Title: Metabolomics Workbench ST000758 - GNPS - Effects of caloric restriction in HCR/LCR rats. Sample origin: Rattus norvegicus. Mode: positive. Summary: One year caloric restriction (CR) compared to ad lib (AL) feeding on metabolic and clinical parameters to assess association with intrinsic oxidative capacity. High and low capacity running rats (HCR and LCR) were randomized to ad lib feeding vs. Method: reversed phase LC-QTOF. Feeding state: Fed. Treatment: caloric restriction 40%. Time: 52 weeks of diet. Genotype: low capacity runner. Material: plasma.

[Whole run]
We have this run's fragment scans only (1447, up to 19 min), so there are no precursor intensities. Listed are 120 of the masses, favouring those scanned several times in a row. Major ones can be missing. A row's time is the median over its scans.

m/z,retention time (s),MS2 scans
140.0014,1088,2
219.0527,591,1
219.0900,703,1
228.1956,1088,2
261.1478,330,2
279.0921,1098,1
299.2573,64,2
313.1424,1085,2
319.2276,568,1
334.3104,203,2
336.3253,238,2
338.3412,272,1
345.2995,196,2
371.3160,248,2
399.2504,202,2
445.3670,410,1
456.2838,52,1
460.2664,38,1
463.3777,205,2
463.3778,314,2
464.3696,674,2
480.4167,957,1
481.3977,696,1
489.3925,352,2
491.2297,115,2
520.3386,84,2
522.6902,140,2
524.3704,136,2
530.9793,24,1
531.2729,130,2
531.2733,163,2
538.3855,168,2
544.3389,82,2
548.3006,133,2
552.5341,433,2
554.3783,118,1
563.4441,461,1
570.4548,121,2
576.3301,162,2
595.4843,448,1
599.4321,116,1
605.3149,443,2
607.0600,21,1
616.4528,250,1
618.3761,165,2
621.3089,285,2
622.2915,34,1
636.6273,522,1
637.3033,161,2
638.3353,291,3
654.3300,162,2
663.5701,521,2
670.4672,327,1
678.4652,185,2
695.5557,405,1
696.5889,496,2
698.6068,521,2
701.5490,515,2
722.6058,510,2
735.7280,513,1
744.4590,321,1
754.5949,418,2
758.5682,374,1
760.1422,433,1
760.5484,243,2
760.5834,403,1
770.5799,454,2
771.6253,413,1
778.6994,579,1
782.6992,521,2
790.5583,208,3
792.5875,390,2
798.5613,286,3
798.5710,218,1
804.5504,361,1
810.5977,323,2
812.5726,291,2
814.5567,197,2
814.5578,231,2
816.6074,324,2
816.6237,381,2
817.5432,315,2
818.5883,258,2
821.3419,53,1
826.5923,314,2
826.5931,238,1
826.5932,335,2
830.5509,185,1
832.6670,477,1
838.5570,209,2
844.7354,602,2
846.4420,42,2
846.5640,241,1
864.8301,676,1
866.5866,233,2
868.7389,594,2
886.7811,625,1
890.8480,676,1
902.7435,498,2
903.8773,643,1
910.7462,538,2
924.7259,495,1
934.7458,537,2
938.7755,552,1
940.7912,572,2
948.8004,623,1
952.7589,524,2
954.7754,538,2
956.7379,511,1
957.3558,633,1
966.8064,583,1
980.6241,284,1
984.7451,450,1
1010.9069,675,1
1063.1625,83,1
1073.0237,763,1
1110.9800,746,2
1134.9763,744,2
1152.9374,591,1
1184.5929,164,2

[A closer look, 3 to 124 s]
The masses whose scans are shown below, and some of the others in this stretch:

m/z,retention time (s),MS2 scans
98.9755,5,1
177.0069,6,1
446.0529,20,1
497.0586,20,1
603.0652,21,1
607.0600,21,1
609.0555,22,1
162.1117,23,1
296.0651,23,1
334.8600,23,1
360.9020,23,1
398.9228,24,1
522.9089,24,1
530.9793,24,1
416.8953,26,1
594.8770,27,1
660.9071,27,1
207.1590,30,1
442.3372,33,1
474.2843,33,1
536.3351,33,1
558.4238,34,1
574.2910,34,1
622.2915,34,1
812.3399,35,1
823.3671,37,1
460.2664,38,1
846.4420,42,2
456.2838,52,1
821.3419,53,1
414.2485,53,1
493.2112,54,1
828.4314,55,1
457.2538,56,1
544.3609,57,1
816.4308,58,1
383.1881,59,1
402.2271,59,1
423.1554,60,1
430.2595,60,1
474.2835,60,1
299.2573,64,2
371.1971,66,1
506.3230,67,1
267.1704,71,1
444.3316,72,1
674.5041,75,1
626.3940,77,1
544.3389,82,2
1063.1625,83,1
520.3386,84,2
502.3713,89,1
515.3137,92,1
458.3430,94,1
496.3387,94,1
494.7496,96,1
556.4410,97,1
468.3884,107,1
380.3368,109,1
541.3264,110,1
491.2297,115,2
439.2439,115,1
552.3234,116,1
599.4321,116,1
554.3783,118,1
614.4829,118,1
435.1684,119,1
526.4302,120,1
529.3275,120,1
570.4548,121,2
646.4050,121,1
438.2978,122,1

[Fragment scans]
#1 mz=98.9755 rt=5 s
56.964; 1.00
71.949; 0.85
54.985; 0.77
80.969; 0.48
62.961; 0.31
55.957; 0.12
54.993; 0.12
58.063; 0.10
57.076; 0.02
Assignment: Reads as inorganic or metal-containing ion. Estimated probability 0.80.

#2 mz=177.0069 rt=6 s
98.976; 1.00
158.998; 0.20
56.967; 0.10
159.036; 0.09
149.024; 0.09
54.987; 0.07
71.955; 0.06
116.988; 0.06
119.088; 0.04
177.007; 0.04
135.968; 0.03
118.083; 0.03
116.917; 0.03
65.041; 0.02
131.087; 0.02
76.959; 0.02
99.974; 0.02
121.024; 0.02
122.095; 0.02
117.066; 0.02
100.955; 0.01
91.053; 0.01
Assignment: Reads as metal adduct ion. Estimated probability 0.59.

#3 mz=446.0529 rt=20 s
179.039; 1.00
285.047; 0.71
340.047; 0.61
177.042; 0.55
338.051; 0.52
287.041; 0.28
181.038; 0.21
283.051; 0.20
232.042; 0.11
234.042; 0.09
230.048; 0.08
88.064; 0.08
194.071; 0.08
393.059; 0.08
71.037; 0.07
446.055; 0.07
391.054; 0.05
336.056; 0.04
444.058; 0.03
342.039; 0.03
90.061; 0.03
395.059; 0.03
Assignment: Reads as inorganic or metal-containing ion. This scan alone may not settle the call. Estimated probability 0.74.

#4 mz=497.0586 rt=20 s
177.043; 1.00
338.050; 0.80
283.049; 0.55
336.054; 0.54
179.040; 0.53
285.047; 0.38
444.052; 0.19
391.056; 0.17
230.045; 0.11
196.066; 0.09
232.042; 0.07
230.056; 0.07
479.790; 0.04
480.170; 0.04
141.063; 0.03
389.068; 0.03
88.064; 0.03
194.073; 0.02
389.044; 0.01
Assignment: Reads as inorganic or metal-containing ion. This scan alone may not settle the call. Estimated probability 0.77.

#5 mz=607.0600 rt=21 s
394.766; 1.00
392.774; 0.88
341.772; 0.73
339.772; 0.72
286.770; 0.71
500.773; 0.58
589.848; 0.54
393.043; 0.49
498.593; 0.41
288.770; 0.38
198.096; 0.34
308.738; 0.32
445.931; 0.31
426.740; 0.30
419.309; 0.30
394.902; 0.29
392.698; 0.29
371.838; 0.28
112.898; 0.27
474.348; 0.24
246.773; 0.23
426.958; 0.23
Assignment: Reads as inorganic or metal-containing ion. This scan alone may not settle the call. Estimated probability 0.78.

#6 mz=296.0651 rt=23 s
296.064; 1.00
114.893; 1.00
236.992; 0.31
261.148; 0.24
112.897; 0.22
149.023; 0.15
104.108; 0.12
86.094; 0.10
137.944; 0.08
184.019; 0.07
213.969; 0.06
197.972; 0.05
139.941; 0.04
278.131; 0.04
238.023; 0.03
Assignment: Precursor loses C3H9N to 236.992. Small ions: 104.108 C5H14NO+.

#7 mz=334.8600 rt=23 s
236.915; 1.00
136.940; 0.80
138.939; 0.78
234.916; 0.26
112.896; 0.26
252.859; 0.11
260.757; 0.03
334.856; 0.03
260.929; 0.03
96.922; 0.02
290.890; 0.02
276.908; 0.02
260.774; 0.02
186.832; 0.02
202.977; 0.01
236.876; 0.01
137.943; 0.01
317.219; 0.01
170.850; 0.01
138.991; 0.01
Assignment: Reads as inorganic or metal-containing ion. Estimated probability 0.80.

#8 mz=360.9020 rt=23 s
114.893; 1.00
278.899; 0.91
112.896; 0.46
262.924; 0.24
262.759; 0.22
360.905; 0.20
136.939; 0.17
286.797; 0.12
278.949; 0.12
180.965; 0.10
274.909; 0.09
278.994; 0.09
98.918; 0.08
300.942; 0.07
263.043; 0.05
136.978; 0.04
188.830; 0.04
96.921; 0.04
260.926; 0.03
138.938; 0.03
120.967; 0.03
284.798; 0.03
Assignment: Reads as inorganic or metal-containing ion. Estimated probability 0.80.

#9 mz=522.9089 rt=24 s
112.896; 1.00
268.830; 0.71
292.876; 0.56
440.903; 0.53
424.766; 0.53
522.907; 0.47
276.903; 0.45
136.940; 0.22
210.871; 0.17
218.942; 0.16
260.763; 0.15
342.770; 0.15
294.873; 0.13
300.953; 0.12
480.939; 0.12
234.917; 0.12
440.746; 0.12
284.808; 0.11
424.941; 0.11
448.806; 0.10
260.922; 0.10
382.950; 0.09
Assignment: Reads as inorganic or metal-containing ion. Estimated probability 0.80.

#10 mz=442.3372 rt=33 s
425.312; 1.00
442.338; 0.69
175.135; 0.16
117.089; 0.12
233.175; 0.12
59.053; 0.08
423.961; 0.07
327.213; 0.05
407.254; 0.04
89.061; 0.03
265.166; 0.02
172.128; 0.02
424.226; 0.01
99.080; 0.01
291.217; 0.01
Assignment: [M+NH4]+ of C21H44O8; probably PPG (7), CC(O)COC(C)COC(C)COC(C)COC(C)COC(C)COC(C)CO or a near isomer. Estimated probability 0.77. Likely class: Organooxygen compounds.
Fragment ions:
  442.338 precursor
  425.312 C21H45O8+
  233.175 C12H25O4+
  175.135 C12H17N+•
Possible structures for C21H44O8 [M+NH4]+ (probability):
  PPG (7), CC(O)COC(C)COC(C)COC(C)COC(C)COC(C)COC(C)CO (0.41)
  CC(O)COCC(C)OCC(C)OCC(C)OCC(C)OCC(C)OCC(C)O (0.07)
  OCCCOCCCOCCCOCCCOCCCOCCCOCCCO (0.06)
  other (0.46)

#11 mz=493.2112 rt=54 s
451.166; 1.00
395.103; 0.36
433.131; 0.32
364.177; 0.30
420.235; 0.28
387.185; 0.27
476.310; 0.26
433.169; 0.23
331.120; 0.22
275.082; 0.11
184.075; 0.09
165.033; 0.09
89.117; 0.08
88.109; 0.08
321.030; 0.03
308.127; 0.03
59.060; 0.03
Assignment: Precursor loses C3H6 to 451.166. Candidate ion formulas, none certain: C31H29N2O4+, score 0.09.

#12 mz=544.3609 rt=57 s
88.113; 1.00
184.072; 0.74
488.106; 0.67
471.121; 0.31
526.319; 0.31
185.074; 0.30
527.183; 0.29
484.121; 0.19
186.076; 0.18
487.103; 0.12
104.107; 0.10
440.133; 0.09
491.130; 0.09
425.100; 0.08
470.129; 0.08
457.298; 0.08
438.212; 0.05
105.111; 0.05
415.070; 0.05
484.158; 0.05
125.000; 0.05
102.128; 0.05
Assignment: Small ions: 104.107 C5H14NO+, 88.113 C5H14N+.

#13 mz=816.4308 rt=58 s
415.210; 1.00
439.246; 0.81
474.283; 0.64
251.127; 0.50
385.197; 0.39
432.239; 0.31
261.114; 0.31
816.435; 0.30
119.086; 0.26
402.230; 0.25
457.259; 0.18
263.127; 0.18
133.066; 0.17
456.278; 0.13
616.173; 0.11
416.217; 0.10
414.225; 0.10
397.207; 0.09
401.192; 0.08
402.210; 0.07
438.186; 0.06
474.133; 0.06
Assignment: Small ions: 119.086 C9H11+.

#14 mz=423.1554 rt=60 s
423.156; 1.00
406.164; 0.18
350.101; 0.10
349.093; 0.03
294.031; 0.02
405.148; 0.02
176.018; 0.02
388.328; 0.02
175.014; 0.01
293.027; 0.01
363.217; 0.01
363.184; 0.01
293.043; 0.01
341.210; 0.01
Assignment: Composition C23H28KO5+; not identified further. Another ion of the same compound would help confirm this.

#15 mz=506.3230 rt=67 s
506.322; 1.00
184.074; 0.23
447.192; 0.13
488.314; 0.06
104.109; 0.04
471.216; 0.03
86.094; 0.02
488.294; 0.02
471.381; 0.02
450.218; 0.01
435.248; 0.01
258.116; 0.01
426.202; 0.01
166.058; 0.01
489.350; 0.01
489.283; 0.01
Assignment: Probably LPC 17:2, C25H48NO7P, as [M+H]+. Estimated probability 0.73.
Fragment ions:
  506.322 precursor
  488.314 C25H47NO6P+
  435.248 C21H40O7P+
  184.074 C5H15NO4P+

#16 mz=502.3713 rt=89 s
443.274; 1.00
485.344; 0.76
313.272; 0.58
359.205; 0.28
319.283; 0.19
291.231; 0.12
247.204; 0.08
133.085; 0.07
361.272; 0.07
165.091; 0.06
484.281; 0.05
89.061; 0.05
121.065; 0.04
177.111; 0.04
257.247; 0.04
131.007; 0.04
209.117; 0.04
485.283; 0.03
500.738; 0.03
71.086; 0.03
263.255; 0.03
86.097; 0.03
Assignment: Tentative composition C27H52NO7+.

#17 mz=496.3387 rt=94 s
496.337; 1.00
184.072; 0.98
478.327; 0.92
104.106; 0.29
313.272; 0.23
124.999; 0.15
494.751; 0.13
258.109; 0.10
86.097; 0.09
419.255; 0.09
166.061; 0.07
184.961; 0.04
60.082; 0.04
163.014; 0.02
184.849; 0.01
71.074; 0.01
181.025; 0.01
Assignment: Composition C24H51NO7P+; not identified further. Estimated probability 0.99. Likely class: Glycerophospholipids.
Fragment ions:
  496.337 precursor
  478.327 C24H49NO6P+
  419.255 C21H40O6P+
  313.272 C19H37O3+
  258.109 C8H21NO6P+
  104.106 C5H14NO+
  86.097 C5H12N+

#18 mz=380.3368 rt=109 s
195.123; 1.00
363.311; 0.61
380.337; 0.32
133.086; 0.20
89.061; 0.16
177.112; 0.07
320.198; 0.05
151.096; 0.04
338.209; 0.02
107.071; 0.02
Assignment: [M+NH4]+ of C20H42O5; probably 3,6,9,12-Tetraoxatetracosan-1-ol, CCCCCCCCCCCCOCCOCCOCCOCCO or a near isomer. Estimated probability 0.79. Likely class: Organooxygen compounds.
Fragment ions:
  380.337 precursor
  363.311 C20H43O5+
  195.123 C8H19O5+

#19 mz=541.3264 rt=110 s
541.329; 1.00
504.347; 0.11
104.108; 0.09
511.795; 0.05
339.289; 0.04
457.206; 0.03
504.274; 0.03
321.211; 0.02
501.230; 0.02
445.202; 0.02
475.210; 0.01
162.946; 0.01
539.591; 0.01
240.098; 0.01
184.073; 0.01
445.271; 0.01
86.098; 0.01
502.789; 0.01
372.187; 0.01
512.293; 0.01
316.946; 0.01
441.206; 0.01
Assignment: Small ions: 104.108 C5H14NO+, 86.098 C5H12N+.

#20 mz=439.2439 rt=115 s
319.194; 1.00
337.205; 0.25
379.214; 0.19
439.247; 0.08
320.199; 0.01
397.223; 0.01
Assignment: No confident match or formula.

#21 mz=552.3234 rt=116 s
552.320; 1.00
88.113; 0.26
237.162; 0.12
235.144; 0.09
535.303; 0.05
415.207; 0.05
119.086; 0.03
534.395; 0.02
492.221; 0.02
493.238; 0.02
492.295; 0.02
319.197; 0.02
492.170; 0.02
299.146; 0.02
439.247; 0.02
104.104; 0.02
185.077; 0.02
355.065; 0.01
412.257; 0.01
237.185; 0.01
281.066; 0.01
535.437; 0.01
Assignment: Small ions: 119.086 C9H11+, 88.113 C5H14N+.

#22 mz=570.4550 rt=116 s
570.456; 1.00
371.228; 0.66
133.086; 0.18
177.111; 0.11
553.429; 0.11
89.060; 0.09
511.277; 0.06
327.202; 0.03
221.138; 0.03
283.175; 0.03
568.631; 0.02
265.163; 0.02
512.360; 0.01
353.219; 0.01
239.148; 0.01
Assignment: Likely formula C29H60O9 ([M+NH4]+, ion C29H64NO9+). Estimated probability 0.96. Likely class: Organooxygen compounds.
Fragment ions:
  570.456 precursor
  553.429 C29H61O9+
  371.228 C16H35O9+
  327.202 C14H31O8+
  283.175 C12H27O7+
  221.138 C10H21O5+
  177.111 C8H17O4+
  133.086 C6H13O3+
  89.060 C4H9O2+
Possible structures for C29H60O9 [M+NH4]+ (probability):
  CCCCCCCCCCCC(C)OCCOCCOCCOCCOCCOCCOCCOCCO (0.23)
  CCCCCCCCCCCCCOCCOCCOCCOCCOCCOCCOCCOCCO (0.06)
  CCCCCCC(CCCCCC)OCCOCCOCCOCCOCCOCCOCCOCCO (in silico) (0.03)
  other (0.68)

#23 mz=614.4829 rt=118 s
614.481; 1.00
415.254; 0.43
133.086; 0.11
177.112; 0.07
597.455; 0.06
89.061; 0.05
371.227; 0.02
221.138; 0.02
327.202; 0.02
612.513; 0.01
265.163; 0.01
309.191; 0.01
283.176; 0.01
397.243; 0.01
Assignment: Likely formula C31H64O10 ([M+NH4]+, ion C31H68NO10+). Estimated probability 0.85.
Fragment ions:
  614.481 precursor
  597.455 C31H65O10+
  415.254 C18H39O10+
  371.227 C16H35O9+
  221.138 C10H21O5+
  177.112 C8H17O4+
  133.086 C6H13O3+
Possible structures for C31H64O10 [M+NH4]+ (probability):
  CCCCCCCCCCCCCOCCOCCOCCOCCOCCOCCOCCOCCOCCO (0.05)
  CCCCCCCC(CCCCC)OCCOCCOCCOCCOCCOCCOCCOCCOCCO (0.05)
  CCCCCCCCCCCC(C)OCCOCCOCCOCCOCCOCCOCCOCCOCCO (in silico) (0.03)
  other (0.87)

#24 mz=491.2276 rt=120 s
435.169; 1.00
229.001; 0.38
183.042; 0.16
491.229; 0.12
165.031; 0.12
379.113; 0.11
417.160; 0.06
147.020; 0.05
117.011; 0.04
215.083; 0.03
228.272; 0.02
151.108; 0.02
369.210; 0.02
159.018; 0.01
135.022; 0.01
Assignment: Tentative composition C23H41O7P2+. Estimated probability 0.59. Likely class: Benzene and substituted derivatives.
Fragment ions:
  491.229 precursor
  435.169 C19H33O7P2+
  417.160 C19H31O6P2+
  229.001 C5H11O6P2+
  165.031 C5H10O4P+
  147.020 C5H8O3P+

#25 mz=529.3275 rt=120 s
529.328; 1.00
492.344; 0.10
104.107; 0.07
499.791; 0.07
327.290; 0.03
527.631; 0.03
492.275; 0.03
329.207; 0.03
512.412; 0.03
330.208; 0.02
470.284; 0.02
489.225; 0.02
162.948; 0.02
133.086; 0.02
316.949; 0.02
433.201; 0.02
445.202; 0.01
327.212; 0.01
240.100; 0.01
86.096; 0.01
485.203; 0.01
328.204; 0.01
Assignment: Small ions: 104.107 C5H14NO+, 86.096 C5H12N+.

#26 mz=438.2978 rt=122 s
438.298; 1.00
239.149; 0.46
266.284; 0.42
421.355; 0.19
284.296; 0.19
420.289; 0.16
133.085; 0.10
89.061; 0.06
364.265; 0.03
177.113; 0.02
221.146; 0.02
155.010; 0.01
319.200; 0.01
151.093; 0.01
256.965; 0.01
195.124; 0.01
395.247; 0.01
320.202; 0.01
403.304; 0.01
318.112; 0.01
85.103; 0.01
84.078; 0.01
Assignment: Tentative composition C21H45NO6P+.

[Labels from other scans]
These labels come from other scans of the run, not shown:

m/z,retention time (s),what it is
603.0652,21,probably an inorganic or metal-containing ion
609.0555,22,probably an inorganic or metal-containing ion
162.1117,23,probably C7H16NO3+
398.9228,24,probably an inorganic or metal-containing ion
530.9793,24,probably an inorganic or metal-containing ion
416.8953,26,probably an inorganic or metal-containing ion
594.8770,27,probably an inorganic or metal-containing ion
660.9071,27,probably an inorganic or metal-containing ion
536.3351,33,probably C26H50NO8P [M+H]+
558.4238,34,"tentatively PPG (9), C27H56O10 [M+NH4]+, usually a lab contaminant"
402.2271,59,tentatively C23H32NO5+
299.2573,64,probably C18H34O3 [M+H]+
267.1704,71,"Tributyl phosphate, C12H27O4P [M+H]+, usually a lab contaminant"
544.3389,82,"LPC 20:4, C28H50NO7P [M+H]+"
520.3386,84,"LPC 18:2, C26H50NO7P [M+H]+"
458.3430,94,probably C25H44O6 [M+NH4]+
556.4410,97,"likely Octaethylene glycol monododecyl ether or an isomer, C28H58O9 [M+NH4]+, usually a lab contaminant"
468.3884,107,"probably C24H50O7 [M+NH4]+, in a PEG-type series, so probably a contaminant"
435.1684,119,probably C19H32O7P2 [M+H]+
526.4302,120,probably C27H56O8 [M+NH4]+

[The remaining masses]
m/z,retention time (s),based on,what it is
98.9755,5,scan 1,probably an inorganic or metal-containing ion
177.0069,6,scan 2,probably a metal adduct ion
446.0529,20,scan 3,probably an inorganic or metal-containing ion
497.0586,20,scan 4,probably an inorganic or metal-containing ion
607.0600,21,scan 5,probably an inorganic or metal-containing ion
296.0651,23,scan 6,unknown
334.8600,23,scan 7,probably an inorganic or metal-containing ion
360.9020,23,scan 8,probably an inorganic or metal-containing ion
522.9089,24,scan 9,probably an inorganic or metal-containing ion
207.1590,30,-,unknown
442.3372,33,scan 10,"likely PPG (7) or an isomer, C21H44O8 [M+NH4]+, usually a lab contaminant"
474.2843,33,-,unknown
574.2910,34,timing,probably [M+K]+ of the molecule that gives 536.3351 (C26H50NO8P)
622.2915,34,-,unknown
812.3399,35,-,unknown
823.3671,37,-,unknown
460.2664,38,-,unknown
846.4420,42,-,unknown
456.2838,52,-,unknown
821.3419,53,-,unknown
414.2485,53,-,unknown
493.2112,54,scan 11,unknown
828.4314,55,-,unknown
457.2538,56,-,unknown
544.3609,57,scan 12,unknown
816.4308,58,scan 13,unknown
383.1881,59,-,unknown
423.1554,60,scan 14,probably C23H28KO5+
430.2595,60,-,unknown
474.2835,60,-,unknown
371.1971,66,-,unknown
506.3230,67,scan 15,"likely LPC 17:2, C25H48NO7P [M+H]+"
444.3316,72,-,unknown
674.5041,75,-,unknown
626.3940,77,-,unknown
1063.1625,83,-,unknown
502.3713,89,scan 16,tentatively C27H52NO7+
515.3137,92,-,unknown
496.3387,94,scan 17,C24H51NO7P+
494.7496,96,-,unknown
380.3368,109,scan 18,"likely 3,6,9,12-Tetraoxatetracosan-1-ol or an isomer, C20H42O5 [M+NH4]+, usually a lab contaminant"
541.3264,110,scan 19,unknown
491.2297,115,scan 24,tentatively C23H41O7P2+
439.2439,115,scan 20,unknown
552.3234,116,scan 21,unknown
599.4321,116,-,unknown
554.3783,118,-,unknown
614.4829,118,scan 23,probably C31H64O10 [M+NH4]+
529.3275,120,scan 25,unknown
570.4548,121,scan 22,probably C29H60O9 [M+NH4]+
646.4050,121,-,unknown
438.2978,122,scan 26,tentatively C21H45NO6P+

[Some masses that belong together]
- At 33 s, 2 masses probably come from one molecule, C26H50NO8P: 536.3351 [M+H]+ and 574.2910 [M+K]+.